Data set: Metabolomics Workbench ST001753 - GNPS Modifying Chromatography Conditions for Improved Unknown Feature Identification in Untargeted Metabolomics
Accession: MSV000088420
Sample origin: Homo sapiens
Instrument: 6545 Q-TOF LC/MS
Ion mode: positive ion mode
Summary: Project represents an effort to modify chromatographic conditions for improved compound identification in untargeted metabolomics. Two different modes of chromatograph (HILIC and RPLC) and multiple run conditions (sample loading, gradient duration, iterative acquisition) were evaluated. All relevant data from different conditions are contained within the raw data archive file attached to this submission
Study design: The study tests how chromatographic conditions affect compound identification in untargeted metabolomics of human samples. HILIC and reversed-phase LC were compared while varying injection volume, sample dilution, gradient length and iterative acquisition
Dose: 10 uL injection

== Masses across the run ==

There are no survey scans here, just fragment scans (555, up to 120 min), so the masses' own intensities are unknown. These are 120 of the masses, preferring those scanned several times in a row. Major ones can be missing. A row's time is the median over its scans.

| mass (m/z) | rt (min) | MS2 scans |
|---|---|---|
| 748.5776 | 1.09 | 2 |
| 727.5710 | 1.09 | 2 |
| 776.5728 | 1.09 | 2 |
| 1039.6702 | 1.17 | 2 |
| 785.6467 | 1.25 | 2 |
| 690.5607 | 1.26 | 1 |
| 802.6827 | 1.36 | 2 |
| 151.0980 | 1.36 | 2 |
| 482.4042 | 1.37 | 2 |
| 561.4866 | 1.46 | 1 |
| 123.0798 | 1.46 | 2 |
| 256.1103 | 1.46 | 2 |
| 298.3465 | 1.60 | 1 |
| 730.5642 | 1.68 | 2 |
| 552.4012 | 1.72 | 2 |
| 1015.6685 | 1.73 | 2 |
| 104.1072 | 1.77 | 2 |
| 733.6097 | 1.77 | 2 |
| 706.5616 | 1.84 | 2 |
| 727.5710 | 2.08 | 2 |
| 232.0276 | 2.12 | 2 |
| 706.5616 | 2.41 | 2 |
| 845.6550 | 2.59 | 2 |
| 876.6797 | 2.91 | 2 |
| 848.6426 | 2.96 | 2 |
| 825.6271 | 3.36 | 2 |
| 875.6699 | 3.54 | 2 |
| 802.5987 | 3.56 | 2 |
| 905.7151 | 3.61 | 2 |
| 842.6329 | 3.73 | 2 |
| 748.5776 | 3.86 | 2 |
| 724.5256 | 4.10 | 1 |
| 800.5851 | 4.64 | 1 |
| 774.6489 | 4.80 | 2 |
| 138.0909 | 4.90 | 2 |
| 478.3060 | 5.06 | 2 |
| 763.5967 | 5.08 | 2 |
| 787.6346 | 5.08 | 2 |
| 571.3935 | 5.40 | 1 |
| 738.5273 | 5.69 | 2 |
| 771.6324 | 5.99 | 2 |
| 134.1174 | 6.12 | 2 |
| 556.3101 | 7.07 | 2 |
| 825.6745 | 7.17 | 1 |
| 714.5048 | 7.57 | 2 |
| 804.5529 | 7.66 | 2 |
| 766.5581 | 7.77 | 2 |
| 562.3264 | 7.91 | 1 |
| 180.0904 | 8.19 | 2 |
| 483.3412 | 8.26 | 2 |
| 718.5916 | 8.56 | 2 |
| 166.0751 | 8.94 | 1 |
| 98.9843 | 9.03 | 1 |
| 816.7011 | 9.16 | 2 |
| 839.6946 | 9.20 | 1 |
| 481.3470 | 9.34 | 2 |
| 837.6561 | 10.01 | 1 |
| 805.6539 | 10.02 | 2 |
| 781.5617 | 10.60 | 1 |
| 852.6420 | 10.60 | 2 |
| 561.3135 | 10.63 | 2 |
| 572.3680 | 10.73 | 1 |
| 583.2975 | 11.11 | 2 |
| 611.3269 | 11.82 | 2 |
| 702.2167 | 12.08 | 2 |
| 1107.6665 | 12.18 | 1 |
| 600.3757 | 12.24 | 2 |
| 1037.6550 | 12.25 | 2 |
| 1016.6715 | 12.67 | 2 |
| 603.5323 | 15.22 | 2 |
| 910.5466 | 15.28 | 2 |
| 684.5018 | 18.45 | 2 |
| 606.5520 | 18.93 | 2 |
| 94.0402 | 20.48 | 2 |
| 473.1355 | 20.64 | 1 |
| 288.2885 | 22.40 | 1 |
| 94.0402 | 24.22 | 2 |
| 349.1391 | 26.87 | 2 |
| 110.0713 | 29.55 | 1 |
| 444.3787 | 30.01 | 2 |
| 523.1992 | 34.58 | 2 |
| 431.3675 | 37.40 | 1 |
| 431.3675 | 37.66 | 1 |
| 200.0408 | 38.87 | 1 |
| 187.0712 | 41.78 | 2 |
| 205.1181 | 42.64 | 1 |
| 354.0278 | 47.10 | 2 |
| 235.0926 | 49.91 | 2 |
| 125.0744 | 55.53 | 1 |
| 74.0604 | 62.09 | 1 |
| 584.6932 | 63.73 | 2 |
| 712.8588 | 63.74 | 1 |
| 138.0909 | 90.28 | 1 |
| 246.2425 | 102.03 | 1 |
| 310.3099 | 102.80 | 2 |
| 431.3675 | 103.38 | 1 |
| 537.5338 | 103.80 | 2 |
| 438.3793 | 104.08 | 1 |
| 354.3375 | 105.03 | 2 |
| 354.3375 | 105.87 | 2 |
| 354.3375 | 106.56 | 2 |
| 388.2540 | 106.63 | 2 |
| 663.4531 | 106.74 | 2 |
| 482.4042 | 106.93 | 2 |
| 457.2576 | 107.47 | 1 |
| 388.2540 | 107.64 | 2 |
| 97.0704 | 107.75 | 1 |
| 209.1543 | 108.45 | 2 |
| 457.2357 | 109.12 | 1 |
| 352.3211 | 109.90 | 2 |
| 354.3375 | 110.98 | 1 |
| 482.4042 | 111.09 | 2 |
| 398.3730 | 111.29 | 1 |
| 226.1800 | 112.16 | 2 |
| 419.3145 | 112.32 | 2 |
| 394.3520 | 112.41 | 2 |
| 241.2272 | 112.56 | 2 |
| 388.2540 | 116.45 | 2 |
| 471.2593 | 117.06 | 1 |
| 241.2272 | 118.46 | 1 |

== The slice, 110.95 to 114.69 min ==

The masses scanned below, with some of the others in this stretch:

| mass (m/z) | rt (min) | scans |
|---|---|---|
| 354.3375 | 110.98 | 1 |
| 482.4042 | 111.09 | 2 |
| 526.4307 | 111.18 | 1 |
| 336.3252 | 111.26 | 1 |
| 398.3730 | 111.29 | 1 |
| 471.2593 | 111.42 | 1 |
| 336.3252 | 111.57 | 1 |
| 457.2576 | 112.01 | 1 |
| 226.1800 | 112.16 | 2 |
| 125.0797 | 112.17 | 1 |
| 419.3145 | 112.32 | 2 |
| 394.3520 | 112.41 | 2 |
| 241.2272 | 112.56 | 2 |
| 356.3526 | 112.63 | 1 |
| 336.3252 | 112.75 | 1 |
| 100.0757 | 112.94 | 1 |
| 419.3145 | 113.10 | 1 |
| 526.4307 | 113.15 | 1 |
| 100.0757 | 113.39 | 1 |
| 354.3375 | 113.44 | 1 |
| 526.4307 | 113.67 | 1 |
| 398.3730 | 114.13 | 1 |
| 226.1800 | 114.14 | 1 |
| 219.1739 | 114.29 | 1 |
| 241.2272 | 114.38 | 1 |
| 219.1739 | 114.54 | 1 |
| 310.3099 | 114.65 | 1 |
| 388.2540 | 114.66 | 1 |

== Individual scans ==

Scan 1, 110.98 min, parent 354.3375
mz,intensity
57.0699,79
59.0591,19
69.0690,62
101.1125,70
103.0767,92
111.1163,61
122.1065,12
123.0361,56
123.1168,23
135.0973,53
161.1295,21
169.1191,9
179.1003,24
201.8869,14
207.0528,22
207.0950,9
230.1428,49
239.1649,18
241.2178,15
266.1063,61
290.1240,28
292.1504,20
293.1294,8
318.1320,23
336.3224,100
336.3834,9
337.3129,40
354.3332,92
The ion is C22H44NO2+.

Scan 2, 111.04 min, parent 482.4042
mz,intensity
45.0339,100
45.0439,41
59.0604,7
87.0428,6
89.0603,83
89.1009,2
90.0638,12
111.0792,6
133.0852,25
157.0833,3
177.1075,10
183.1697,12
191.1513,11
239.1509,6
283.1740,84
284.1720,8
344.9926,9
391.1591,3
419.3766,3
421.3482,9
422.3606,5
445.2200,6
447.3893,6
Likely formula C25H52O7 ([M+NH4]+, ion C25H56NO7+). Likely class: Organooxygen compounds.
Fragment ions: 45.0339 = C2H5O+ | 87.0428 = C4H7O2+ | 111.0792 = C7H11O+ | 283.1740 = C12H27O7+ | 284.1720 = C11H26NO7+
Chance of each structure for C25H52O7 [M+NH4]+: CCCCCCCCCCCCCOCCOCCOCCOCCOCCOCCO 0.12 | CCCCCCCCCCCC(C)OCCOCCOCCOCCOCCOCCO (in silico) 0.07 | none of these 0.81

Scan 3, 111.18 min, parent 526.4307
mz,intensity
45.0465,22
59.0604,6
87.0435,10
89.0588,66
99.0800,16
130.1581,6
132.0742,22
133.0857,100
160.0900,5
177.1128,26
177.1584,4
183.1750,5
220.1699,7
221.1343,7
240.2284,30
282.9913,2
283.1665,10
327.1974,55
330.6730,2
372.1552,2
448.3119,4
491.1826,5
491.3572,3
Fragments with one fitting formula: 130.1581 C8H20N+, 89.0588 C4H9O2+, 87.0435 C4H7O2+, 59.0604 C2H7N2+. Commonly read as 89.0588 (polyethylene glycol unit), though other structures fit.

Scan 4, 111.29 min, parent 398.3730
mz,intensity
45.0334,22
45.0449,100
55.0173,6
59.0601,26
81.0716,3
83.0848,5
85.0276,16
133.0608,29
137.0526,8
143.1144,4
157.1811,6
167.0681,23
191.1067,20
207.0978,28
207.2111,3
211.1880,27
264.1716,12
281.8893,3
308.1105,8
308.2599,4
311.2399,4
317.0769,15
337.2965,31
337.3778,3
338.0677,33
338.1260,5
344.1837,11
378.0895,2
Fragments with one fitting formula: 83.0848 C6H11+, 59.0601 C2H7N2+, 55.0173 C3H3O+, 45.0334 C2H5O+.

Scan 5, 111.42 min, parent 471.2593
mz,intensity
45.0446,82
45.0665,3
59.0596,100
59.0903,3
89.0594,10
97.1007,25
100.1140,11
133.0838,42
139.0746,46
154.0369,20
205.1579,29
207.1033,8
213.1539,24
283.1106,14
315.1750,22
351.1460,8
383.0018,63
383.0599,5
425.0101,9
Fragments with one fitting formula: 97.1007 C7H13+, 89.0594 C4H9O2+, 59.0596 C2H7N2+.

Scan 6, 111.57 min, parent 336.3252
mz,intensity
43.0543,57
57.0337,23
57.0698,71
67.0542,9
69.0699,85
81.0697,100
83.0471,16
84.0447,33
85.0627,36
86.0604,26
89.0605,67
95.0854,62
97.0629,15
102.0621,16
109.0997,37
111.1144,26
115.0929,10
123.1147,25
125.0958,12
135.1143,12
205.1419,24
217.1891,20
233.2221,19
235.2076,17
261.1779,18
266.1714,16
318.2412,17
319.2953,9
Ion formula probably C22H42NO+.
Fragment ions: 43.0543 = C3H7+ | 57.0337 = C3H5O+ | 57.0698 = C4H9+ | 67.0542 = C5H7+ | 69.0699 = C5H9+ | 81.0697 = C6H9+ | 84.0447 = C4H6NO+ | 86.0604 = C4H8NO+ | 95.0854 = C7H11+ | 125.0958 = C8H13O+

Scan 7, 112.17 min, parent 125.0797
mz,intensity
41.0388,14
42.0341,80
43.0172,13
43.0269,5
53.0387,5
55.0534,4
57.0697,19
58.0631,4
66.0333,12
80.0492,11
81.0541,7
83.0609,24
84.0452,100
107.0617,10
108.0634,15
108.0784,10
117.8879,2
Fragments with one fitting formula: 66.0333 C4H4N+, 57.0697 C4H9+, 42.0341 C2H4N+.

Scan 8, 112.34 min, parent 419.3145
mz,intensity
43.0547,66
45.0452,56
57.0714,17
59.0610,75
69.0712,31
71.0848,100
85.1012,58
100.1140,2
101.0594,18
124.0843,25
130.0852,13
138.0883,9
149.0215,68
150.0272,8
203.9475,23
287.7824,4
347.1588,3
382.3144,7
Ion formula probably C26H43O4+. A better scan would help confirm this.

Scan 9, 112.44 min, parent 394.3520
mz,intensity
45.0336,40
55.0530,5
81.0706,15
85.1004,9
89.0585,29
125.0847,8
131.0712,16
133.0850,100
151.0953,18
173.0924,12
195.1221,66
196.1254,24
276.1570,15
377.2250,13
Ion formula probably C21H48NO5+.
Fragment ions: 45.0336 = C2H5O+ | 55.0530 = C4H7+ | 81.0706 = C6H9+ | 85.1004 = C6H13+ | 131.0712 = C6H11O3+ | 151.0953 = C6H15O4+ | 195.1221 = C8H19O5+
Chance of each structure for C21H44O5 [M+NH4]+: 2-[2-[2-(2-tridecoxyethoxy)ethoxy]ethoxy]ethanol, CCCCCCCCCCCCCOCCOCCOCCOCCO 0.45 | none of these 0.55

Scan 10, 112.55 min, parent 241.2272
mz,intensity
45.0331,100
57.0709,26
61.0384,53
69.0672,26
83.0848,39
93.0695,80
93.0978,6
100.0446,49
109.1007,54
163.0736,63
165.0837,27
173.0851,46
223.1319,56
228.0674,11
Fragments with one fitting formula: 109.1007 C8H13+, 83.0848 C6H11+, 57.0709 C4H9+, 45.0331 C2H5O+.

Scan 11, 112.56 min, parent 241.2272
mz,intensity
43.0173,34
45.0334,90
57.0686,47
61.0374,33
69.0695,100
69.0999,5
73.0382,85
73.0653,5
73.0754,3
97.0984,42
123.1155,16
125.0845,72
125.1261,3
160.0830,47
Fragments with one fitting formula: 69.0695 C5H9+, 45.0334 C2H5O+, 43.0173 C2H3O+.

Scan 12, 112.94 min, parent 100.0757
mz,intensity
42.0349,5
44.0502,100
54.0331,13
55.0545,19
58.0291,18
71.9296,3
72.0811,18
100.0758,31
Likely formula C5H9NO ([M+H]+, ion C5H10NO+).
Fragment ions: 42.0349 = C2H4N+ | 44.0502 = C2H6N+ | 54.0331 = C3H4N+ | 55.0545 = C4H7+ | 58.0291 = C2H4NO+ | 72.0811 = C4H10N+ | 100.0758 = C5H10NO+ precursor

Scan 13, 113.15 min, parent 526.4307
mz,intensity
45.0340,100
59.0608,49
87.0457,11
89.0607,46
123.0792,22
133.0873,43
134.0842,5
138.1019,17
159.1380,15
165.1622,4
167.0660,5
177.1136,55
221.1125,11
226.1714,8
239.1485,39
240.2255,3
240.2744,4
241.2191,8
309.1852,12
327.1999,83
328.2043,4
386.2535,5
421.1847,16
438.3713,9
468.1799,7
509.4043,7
Fragments with one fitting formula: 138.1019 C7H12N3+, 89.0607 C4H9O2+, 59.0608 C2H7N2+, 45.0340 C2H5O+. Commonly read as 89.0607 (polyethylene glycol unit), though other structures fit.

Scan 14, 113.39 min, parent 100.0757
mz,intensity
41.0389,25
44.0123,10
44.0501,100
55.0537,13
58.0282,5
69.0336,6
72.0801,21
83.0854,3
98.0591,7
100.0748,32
Likely formula C5H9NO ([M+H]+, ion C5H10NO+).
Fragment ions: 41.0389 = C3H5+ | 44.0123 = CH2NO+ | 44.0501 = C2H6N+ | 55.0537 = C4H7+ | 58.0282 = C2H4NO+ | 69.0336 = C4H5O+ | 72.0801 = C4H10N+ | 100.0748 = C5H10NO+ precursor

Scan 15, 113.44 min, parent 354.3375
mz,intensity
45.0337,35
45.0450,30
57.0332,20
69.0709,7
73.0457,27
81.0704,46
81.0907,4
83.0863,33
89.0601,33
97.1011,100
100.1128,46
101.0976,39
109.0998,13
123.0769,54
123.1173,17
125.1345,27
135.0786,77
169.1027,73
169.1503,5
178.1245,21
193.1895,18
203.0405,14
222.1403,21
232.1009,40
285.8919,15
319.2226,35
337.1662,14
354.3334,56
Ion formula probably C22H44NO2+.

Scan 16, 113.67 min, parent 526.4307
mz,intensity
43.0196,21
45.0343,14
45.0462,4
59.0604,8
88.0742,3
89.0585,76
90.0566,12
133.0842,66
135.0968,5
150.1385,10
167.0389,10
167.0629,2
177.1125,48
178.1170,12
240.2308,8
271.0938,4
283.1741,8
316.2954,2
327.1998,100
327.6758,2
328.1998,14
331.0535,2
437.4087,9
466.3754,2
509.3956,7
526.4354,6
Ion formula probably C27H60NO8+. The call may need more than this one scan.
Fragment ions: 45.0343 = C2H5O+ | 240.2308 = C15H30NO+ | 283.1741 = C12H27O7+ | 327.1998 = C14H31O8+ | 526.4354 = C27H60NO8+ precursor
Chance of each structure for C27H56O8 [M+NH4]+: CCCCCCCCCCCCCOCCOCCOCCOCCOCCOCCOCCO 0.06 | CCCCCCCCCCCC(C)OCCOCCOCCOCCOCCOCCOCCO (in silico) 0.05 | CC(C)CCCCCCCCCCOCCOCCOCCOCCOCCOCCOCCO 0.03 | none of these 0.86

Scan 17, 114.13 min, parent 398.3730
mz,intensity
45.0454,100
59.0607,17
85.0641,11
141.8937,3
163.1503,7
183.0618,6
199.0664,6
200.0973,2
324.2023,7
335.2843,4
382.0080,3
Fragments with one fitting formula: 59.0607 C2H7N2+. Formula candidates: C23H48N3O2+, score 0.21.

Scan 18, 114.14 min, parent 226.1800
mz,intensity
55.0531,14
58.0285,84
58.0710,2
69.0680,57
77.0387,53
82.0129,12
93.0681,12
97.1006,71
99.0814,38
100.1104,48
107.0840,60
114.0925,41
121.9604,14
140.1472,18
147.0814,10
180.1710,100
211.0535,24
The ion is C13H24NO2+. A better scan would help confirm this.

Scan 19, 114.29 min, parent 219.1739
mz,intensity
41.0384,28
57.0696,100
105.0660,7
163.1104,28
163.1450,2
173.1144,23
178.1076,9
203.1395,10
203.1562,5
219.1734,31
Likely formula C15H22O ([M+H]+, ion C15H23O+).
Fragment ions: 41.0384 = C3H5+ | 57.0696 = C4H9+ | 163.1104 = C11H15O+ | 219.1734 = C15H23O+ precursor
Chance of each structure for C15H22O [M+H]+: 3,5-Di-tert-butylbenzaldehyde, CC(C)(C)c1cc(C=O)cc(C(C)(C)C)c1 0.13 | none of these 0.87

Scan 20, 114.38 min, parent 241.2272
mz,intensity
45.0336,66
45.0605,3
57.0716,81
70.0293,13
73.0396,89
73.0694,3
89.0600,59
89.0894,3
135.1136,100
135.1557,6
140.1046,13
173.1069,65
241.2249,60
Fragments with one fitting formula: 73.0396 C2H5N2O+, 70.0293 C3H4NO+, 45.0336 C2H5O+.

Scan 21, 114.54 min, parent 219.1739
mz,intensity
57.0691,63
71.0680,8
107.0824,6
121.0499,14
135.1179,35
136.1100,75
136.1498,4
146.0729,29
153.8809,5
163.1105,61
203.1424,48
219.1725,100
Likely formula C15H22O ([M+H]+, ion C15H23O+).
Fragment ions: 57.0691 = C4H9+ | 135.1179 = C10H15+ | 163.1105 = C11H15O+ | 203.1424 = C14H19O+ | 219.1725 = C15H23O+ precursor

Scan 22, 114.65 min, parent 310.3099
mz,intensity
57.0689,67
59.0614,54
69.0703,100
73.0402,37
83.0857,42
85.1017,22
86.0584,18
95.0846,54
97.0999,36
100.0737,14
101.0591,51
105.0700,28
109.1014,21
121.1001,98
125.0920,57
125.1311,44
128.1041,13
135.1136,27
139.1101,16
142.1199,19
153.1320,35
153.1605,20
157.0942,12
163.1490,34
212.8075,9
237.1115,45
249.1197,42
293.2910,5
Formula candidates: C20H40NO+, score 0.59. Top candidate: [M+H]+ of C20H39NO. If C20H40NO+: fragment formulas: 163.1490 C12H19+, 121.1001 C9H13+, 109.1014 C8H13+, 105.0700 C8H9+, 97.0999 C7H13+, 95.0846 C7H11+, 85.1017 C6H13+, 83.0857 C6H11+, 69.0703 C5H9+, 57.0689 C4H9+.

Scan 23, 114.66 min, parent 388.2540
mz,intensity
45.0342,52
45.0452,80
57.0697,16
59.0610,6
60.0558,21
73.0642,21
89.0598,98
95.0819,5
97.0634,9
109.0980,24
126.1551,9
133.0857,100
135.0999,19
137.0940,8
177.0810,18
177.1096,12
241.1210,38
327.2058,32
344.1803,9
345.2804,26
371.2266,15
[M+NH4]+ of C16H34O9, probably Octaethylene glycol, OCCOCCOCCOCCOCCOCCOCCOCCO.
Fragment ions: 45.0342 = C2H5O+ | 57.0697 = C4H9+ | 73.0642 = C4H9O+ | 89.0598 = C4H9O2+ | 133.0857 = C6H13O3+ | 371.2266 = C16H35O9+
Chance of each structure for C16H34O9 [M+NH4]+: Octaethylene glycol, OCCOCCOCCOCCOCCOCCOCCOCCO 0.81 | none of these 0.19

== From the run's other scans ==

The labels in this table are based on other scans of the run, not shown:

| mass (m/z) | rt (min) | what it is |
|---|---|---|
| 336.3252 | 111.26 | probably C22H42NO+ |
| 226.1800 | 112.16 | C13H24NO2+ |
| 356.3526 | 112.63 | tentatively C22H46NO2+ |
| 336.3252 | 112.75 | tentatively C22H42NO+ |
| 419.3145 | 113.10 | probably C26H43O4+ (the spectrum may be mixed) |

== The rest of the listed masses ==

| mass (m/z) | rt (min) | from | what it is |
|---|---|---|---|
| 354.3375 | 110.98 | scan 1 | probably C22H44NO2+ |
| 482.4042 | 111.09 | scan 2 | probably C25H52O7 [M+NH4]+ |
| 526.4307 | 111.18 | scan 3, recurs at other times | unassigned (perhaps background, or a peak's tail) |
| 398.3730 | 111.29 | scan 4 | unassigned |
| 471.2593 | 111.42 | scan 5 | unassigned |
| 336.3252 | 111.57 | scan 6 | tentatively C22H42NO+ |
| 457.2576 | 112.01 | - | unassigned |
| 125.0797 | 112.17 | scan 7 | unassigned |
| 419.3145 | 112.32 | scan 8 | tentatively C26H43O4+ |
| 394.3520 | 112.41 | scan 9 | tentatively C21H48NO5+ |
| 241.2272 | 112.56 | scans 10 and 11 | unassigned |
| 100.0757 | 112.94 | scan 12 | probably C5H9NO [M+H]+ |
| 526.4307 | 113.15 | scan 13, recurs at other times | unassigned (perhaps background, or a peak's tail) |
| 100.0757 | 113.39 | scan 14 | probably C5H9NO [M+H]+ |
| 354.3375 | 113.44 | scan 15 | tentatively C22H44NO2+ |
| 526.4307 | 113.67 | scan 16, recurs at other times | tentatively C27H60NO8+ (perhaps background, or a peak's tail) |
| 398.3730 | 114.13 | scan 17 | unassigned |
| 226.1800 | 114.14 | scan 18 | probably C13H24NO2+ |
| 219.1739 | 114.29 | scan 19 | probably C15H22O [M+H]+ |
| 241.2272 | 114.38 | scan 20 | unassigned |
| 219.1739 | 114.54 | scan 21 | probably C15H22O [M+H]+ |
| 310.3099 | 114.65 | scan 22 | unassigned |
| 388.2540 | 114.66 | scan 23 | likely Octaethylene glycol, C16H34O9 [M+NH4]+, usually a lab contaminant |